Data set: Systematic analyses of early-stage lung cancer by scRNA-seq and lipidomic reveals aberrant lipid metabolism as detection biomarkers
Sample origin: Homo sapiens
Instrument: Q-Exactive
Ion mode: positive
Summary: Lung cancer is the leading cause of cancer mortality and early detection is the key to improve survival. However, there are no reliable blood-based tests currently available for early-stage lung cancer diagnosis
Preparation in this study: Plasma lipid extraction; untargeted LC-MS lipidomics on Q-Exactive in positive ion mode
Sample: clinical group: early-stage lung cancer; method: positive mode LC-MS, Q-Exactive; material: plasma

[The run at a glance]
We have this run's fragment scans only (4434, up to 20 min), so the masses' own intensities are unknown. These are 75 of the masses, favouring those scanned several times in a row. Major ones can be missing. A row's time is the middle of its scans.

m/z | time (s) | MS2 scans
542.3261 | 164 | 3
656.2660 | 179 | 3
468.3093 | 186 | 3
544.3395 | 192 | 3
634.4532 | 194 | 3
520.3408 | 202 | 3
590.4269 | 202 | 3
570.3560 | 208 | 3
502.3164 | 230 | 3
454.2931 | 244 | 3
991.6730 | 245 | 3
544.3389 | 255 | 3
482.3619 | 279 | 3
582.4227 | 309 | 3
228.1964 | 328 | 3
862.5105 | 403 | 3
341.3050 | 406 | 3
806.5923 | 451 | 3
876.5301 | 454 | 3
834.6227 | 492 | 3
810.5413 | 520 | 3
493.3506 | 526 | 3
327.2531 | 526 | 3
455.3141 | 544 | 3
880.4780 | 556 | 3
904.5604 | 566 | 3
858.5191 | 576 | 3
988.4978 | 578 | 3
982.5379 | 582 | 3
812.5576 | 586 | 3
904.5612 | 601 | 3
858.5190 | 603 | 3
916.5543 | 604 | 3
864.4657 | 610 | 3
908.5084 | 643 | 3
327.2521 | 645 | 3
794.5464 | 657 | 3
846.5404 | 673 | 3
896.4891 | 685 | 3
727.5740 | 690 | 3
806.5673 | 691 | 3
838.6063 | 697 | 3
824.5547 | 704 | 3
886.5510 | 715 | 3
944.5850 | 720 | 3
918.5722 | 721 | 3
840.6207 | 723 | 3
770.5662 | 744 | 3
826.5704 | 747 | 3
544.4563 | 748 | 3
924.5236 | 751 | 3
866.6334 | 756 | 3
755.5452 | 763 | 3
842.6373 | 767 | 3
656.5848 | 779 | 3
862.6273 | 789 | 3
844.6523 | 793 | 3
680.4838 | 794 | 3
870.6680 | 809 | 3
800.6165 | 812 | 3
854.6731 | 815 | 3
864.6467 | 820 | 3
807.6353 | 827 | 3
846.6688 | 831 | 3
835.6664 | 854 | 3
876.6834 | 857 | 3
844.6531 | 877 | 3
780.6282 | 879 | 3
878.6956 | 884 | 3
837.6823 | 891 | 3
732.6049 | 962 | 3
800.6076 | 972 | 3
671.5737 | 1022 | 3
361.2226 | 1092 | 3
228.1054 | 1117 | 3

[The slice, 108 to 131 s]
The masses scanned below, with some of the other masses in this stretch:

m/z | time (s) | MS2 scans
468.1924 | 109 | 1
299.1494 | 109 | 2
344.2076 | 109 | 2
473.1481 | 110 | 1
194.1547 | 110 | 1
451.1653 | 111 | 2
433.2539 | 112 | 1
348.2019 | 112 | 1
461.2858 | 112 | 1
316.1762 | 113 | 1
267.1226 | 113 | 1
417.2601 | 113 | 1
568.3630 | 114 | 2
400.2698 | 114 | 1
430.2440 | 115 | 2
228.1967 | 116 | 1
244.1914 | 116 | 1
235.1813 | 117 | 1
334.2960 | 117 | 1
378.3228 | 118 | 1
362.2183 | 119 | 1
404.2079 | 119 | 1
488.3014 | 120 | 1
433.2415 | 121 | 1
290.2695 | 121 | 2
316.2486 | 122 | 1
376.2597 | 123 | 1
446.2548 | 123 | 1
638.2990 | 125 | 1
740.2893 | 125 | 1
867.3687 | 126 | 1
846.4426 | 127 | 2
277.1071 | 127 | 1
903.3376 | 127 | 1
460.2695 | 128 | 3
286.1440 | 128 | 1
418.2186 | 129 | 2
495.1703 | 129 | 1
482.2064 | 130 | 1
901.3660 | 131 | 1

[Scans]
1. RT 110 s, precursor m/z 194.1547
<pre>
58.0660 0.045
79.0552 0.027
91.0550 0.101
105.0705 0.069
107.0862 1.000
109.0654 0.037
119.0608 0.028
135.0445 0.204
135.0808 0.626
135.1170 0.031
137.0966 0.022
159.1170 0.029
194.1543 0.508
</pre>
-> The ion is C12H20NO+. Confidence 0.99.
Assigned peaks:
  58.0660 C3H8N+
  91.0550 C7H7+
  105.0705 C8H9+ (C4H11NO lost)
  107.0862 C8H11+ (C4H9NO lost)
  135.0808 C9H11O+ (C3H9N lost)
  194.1543 precursor

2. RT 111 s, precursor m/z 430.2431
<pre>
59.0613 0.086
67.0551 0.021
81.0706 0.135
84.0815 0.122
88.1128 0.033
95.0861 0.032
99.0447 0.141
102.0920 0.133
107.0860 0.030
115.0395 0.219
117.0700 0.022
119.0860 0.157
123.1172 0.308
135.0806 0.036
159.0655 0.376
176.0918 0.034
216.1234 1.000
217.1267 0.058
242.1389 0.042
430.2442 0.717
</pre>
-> Likely COC(=O)CCC(=O)OCCN1C(C)(C)CC(OC(=O)CCC(=O)OC)CC1(C)C (C21H35NO8, [M+H]+). Confidence 0.77. Class: Carboxylic acids and derivatives.
Assigned peaks:
  81.0706 C6H9+
  84.0815 C5H10N+ tetrahydropyridinium (piperidine type)
  99.0447 C5H7O2+
  102.0920 C5H12NO+
  115.0395 C5H7O3+ (*C(=O)CCC(=O)OC)
  119.0860 C9H11+
  123.1172 C9H15+
  159.0655 C7H11O4+ (*CCOC(=O)CCC(=O)OC)
  216.1234 C10H18NO4+
  242.1389 C12H20NO4+
  430.2442 precursor
Ranked candidates for C21H35NO8 [M+H]+:
  77% COC(=O)CCC(=O)OCCN1C(C)(C)CC(OC(=O)CCC(=O)OC)CC1(C)C
  23% none of these

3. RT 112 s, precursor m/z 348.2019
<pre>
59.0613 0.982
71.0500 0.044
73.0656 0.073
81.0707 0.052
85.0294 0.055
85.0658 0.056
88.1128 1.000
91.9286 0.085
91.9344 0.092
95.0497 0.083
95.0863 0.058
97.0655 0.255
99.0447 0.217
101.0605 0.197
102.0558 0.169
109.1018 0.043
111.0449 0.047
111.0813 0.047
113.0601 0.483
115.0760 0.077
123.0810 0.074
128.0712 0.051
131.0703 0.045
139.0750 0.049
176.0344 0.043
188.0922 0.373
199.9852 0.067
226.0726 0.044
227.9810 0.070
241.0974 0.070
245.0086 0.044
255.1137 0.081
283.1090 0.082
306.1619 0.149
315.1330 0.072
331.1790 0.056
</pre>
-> Ion formula probably C16H30NO7+. This scan alone may not settle the call. Confidence 0.83.
Assigned peaks:
  71.0500 C4H7O+
  73.0656 C4H9O+
  81.0707 C6H9+
  85.0294 C4H5O2+
  85.0658 C5H9O+
  95.0497 C6H7O+
  95.0863 C7H11+
  97.0655 C6H9O+
  99.0447 C5H7O2+
  101.0605 C5H9O2+
  109.1018 C8H13+
  111.0449 C6H7O2+
  111.0813 C7H11O+
  113.0601 C6H9O2+
  115.0760 C6H11O2+
  123.0810 C8H11O+
  131.0703 C6H11O3+
  139.0750 C8H11O2+
  176.0344 C9H6NO3+
  188.0922 C8H14NO4+
  331.1790 C16H27O7+ (NH3 lost)

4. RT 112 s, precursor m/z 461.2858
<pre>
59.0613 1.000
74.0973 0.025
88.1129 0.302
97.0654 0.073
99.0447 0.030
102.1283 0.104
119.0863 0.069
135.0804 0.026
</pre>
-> Ranked ion formulas (unconfirmed): C22H41N2O8+ 0.16. By mass alone: 119.0863 C9H11+, 102.1283 C6H16N+, 88.1129 C5H14N+, 59.0613 C2H7N2+.

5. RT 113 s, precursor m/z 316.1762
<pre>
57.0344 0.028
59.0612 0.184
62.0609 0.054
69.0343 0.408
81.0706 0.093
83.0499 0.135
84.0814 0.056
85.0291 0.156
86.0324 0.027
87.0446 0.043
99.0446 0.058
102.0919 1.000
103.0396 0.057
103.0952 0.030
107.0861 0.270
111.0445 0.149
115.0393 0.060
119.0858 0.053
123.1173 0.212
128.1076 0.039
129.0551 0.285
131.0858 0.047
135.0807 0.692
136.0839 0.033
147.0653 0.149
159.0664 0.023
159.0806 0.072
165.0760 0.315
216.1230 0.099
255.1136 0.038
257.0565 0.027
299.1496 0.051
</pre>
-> The ion is C15H26NO6+. Confidence 0.96.
Assigned peaks:
  69.0343 C4H5O+
  81.0706 C6H9+
  83.0499 C5H7O+
  85.0291 C4H5O2+
  87.0446 C4H7O2+
  99.0446 C5H7O2+
  103.0396 C4H7O3+
  107.0861 C8H11+
  111.0445 C6H7O2+
  115.0393 C5H7O3+
  119.0858 C9H11+
  123.1173 C9H15+
  129.0551 C6H9O3+
  131.0858 C10H11+
  135.0807 C9H11O+
  147.0653 C6H11O4+
  159.0806 C11H11O+
  165.0760 C6H13O5+
  216.1230 C10H18NO4+
  299.1496 C15H23O6+ (NH3 lost)

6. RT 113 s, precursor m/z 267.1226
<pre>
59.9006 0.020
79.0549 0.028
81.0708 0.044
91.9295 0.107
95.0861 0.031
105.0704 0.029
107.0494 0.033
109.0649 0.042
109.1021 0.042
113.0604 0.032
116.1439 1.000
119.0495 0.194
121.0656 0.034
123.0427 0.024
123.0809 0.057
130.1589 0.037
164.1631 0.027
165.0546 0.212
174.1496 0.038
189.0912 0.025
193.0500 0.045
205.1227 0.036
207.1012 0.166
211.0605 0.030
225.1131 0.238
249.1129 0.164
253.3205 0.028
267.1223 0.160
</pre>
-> Likely formula C14H18O5 ([M+H]+, ion C14H19O5+).

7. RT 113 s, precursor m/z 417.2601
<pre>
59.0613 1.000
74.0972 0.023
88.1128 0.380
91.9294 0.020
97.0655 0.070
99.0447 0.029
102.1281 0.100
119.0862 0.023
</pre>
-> Ranked ion formulas (unconfirmed): C20H37N2O7+ 0.22. By mass alone: 102.1281 C6H16N+, 88.1128 C5H14N+, 59.0613 C2H7N2+.

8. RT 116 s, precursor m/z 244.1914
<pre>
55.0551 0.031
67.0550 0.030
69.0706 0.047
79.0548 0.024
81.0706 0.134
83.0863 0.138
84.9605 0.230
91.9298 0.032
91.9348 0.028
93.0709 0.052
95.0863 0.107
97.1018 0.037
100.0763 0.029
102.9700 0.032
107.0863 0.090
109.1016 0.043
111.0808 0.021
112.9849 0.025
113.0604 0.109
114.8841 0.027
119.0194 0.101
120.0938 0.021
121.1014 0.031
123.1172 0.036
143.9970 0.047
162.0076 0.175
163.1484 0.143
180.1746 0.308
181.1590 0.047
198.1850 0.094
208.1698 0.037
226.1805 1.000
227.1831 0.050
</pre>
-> Likely formula C13H25NO3 ([M+H]+, ion C13H26NO3+). Confidence 0.94. Class: Fatty Acyls.
Assigned peaks:
  69.0706 C5H9+
  81.0706 C6H9+
  83.0863 C6H11+
  93.0709 C7H9+
  95.0863 C7H11+
  107.0863 C8H11+
  109.1016 C8H13+
  113.0604 C6H9O2+
  163.1484 C12H19+
  180.1746 C12H22N+ (CH2O2 + H2O lost)
  181.1590 C12H21O+ (CH5NO2 lost)
  198.1850 C12H24NO+ (CH2O2 lost)
  226.1805 C13H24NO2+ (H2O lost)
Ranked candidates for C13H25NO3 [M+H]+:
  21% 13-amino-13-oxotridecanoic acid, NC(=O)CCCCCCCCCCCC(=O)O (in silico)
  79% none of these

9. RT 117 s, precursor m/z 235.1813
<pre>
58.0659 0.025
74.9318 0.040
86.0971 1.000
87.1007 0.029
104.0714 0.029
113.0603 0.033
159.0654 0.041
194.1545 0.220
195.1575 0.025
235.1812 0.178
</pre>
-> Likely formula C14H22N2O ([M+H]+, ion C14H23N2O+). Confidence 0.99.
Assigned peaks:
  86.0971 C5H12N+
  194.1545 C12H20NO+ (C2H3N lost)
  235.1812 precursor

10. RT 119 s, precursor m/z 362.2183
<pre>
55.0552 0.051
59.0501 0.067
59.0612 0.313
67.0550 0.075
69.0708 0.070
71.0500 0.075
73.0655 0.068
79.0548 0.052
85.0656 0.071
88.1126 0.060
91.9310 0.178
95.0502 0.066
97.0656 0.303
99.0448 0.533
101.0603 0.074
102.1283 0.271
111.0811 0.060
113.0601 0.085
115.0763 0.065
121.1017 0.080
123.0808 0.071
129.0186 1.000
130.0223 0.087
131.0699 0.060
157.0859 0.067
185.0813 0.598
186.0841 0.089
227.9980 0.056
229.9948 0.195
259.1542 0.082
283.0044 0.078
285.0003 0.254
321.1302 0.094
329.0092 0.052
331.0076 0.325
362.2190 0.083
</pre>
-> Ion formula probably C17H32NO7+. Confidence 0.78.
Assigned peaks:
  55.0552 C4H7+
  59.0501 C3H7O+
  67.0550 C5H7+
  69.0708 C5H9+
  71.0500 C4H7O+
  73.0655 C4H9O+
  79.0548 C6H7+
  85.0656 C5H9O+
  95.0502 C6H7O+
  97.0656 C6H9O+
  99.0448 C5H7O2+
  101.0603 C5H9O2+
  111.0811 C7H11O+
  113.0601 C6H9O2+
  115.0763 C6H11O2+
  121.1017 C9H13+
  123.0808 C8H11O+
  129.0186 C5H5O4+
  131.0699 C6H11O3+
  157.0859 C8H13O3+
  185.0813 C9H13O4+
  259.1542 C13H23O5+
  362.2190 precursor

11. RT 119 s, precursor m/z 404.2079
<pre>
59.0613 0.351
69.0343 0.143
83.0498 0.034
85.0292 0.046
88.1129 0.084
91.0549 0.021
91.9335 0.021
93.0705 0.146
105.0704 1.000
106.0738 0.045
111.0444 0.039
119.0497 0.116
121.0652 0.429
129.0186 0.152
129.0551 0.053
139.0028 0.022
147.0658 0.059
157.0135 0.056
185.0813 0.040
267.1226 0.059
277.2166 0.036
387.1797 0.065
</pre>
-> Likely formula C22H26O6 ([M+NH4]+, ion C22H30NO6+). Confidence 0.93.
Assigned peaks:
  69.0343 C4H5O+
  85.0292 C4H5O2+
  93.0705 C7H9+
  105.0704 C8H9+
  119.0497 C8H7O+
  121.0652 C8H9O+
  129.0186 C5H5O4+
  129.0551 C6H9O3+
  147.0658 C6H11O4+
  157.0135 C6H5O5+
  185.0813 C9H13O4+
  267.1226 C14H19O5+
  387.1797 C22H27O6+ (NH3 lost)
Ranked candidates for C22H26O6 [M+NH4]+:
  47% Cc1ccc(C2OC3COC(c4ccc(C)cc4)OC3C(C(O)CO)O2)cc1
  9% Cc1ccc(C2OCC(C(O)C(O)C3COC(c4ccc(C)cc4)O3)O2)cc1
  4% Cc1ccccc1C1OC2COC(c3ccccc3C)OC2C(C(O)CO)O1
  3% Cc1ccc(C2OCC(C3OC(c4ccc(C)cc4)OC3C(O)CO)O2)cc1
  37% none of these

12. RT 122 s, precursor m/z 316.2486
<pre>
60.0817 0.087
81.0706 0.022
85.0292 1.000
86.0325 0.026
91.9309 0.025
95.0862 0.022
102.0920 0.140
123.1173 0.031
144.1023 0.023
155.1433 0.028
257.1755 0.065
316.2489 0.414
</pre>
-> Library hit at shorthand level: CAR 10:0 | C17H33NO4 | [M+H]+. Compound class: acylcarnitine.
Assigned peaks:
  60.0817 C3H10N+
  81.0706 C6H9+
  85.0292 C4H5O2+
  95.0862 C7H11+
  144.1023 C7H14NO2+
  155.1433 C10H19O+
  257.1755 C14H25O4+ (C3H9N lost)
  316.2489 precursor

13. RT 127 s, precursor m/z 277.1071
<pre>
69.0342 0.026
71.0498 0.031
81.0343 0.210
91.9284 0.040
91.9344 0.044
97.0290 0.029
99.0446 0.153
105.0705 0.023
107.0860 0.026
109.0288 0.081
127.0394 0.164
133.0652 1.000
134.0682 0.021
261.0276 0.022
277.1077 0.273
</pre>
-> The ion is C15H17O5+. Confidence 0.99.
Assigned peaks:
  81.0343 C5H5O+
  99.0446 C5H7O2+
  109.0288 C6H5O2+
  127.0394 C6H7O3+
  133.0652 C9H9O+
  277.1077 precursor

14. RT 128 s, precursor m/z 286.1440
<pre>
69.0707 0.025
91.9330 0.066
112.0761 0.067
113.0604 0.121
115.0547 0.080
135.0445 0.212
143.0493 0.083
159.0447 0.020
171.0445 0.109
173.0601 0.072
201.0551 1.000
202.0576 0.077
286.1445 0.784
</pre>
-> C17H19NO3, seen as [M+H]+. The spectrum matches Piperine, O=C(C=CC=Cc1ccc2c(c1)OCO2)N1CCCCC1 (MSI level 2). Isomers are not excluded. Class: Alkaloids and derivatives.
Assigned peaks:
  69.0707 C5H9+
  112.0761 C6H10NO+ (*C(=O)N1CCCCC1)
  115.0547 C9H7+
  135.0445 C8H7O2+
  143.0493 C10H7O+
  159.0447 C10H7O2+
  171.0445 C11H7O2+
  173.0601 C11H9O2+ (*C=CC=Cc1ccc2c(c1)OCO2)
  201.0551 C12H9O3+ (*C(=O)C=CC=Cc1ccc2c(c1)OCO2)
  286.1445 precursor

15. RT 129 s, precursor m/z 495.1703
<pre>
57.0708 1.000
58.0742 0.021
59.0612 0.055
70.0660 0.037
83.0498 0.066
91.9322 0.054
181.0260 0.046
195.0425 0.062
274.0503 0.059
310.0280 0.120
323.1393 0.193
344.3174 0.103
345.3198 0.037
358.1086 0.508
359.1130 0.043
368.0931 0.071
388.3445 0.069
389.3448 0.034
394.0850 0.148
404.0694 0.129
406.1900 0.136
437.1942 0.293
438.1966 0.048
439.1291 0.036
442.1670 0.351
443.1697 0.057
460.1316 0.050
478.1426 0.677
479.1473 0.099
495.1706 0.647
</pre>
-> Likely formula C21H30Cl3N3O3 ([M+NH4]+, ion C21H34Cl3N4O3+). Confidence 0.85.
Assigned peaks:
  57.0708 C4H9+
  59.0612 C2H7N2+
  83.0498 C5H7O+
  274.0503 C11H14Cl2N3O+
  310.0280 C11H15Cl3N3O+
  323.1393 C13H25Cl2N4O+
  358.1086 C16H22Cl2N3O2+
  394.0850 C16H23Cl3N3O2+
  406.1900 C20H34Cl2NO3+ (CClN3 lost)
  460.1316 C21H29Cl3N3O2+ (H2O + NH3 lost)
  478.1426 C21H31Cl3N3O3+ (NH3 lost)
  495.1706 precursor
Ranked candidates for C21H30Cl3N3O3 [M+NH4]+:
  21% CC(C)(C)C(=O)Nc1c(Cl)c(NC(=O)C(C)(C)C)c(Cl)c(NC(=O)C(C)(C)C)c1Cl (in silico)
  79% none of these

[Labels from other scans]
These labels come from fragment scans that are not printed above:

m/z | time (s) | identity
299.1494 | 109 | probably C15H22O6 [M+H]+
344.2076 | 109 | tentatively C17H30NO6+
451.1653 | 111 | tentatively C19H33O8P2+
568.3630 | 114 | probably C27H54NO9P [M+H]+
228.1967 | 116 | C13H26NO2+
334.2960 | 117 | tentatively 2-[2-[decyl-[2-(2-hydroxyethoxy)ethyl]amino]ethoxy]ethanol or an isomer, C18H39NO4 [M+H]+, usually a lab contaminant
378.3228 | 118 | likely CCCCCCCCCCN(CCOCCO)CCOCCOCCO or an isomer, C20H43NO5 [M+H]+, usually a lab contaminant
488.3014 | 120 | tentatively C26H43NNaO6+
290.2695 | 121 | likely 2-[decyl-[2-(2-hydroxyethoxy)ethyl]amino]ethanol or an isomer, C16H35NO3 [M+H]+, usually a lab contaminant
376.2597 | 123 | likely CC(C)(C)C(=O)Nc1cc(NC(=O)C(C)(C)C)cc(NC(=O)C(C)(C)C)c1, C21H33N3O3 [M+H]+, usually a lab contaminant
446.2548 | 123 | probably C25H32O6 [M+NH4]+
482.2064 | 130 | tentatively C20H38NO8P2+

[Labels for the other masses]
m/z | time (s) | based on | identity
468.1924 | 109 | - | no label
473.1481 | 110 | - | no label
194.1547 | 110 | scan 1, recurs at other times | C12H20NO+ (perhaps background, or a peak's tail)
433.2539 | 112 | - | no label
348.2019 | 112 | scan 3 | tentatively C16H30NO7+
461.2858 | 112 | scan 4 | no label
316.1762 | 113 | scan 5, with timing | probably [M+NH4]+ of the molecule that gives 299.1494 (C15H22O6)
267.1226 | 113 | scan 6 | probably C14H18O5 [M+H]+
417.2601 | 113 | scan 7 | no label
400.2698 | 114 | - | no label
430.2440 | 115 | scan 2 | likely COC(=O)CCC(=O)OCCN1C(C)(C)CC(OC(=O)CCC(=O)OC)CC1(C)C, C21H35NO8 [M+H]+, usually a lab contaminant
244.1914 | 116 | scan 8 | probably C13H25NO3 [M+H]+
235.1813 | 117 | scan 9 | probably C14H22N2O [M+H]+
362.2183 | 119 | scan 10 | tentatively C17H32NO7+
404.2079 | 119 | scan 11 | probably C22H26O6 [M+NH4]+
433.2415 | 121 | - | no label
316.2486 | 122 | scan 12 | putatively CAR 10:0, C17H33NO4 [M+H]+
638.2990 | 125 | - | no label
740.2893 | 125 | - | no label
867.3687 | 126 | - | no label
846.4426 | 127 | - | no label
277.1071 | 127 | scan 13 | C15H17O5+
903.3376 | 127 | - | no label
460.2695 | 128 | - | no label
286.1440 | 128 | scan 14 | putatively Piperine, C17H19NO3 [M+H]+
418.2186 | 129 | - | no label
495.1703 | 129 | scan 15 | probably C21H30Cl3N3O3 [M+NH4]+
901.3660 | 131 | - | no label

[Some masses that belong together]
- At 109 s, 2 masses probably come from one molecule, C15H22O6: 299.1494 [M+H]+ and 316.1762 [M+NH4]+.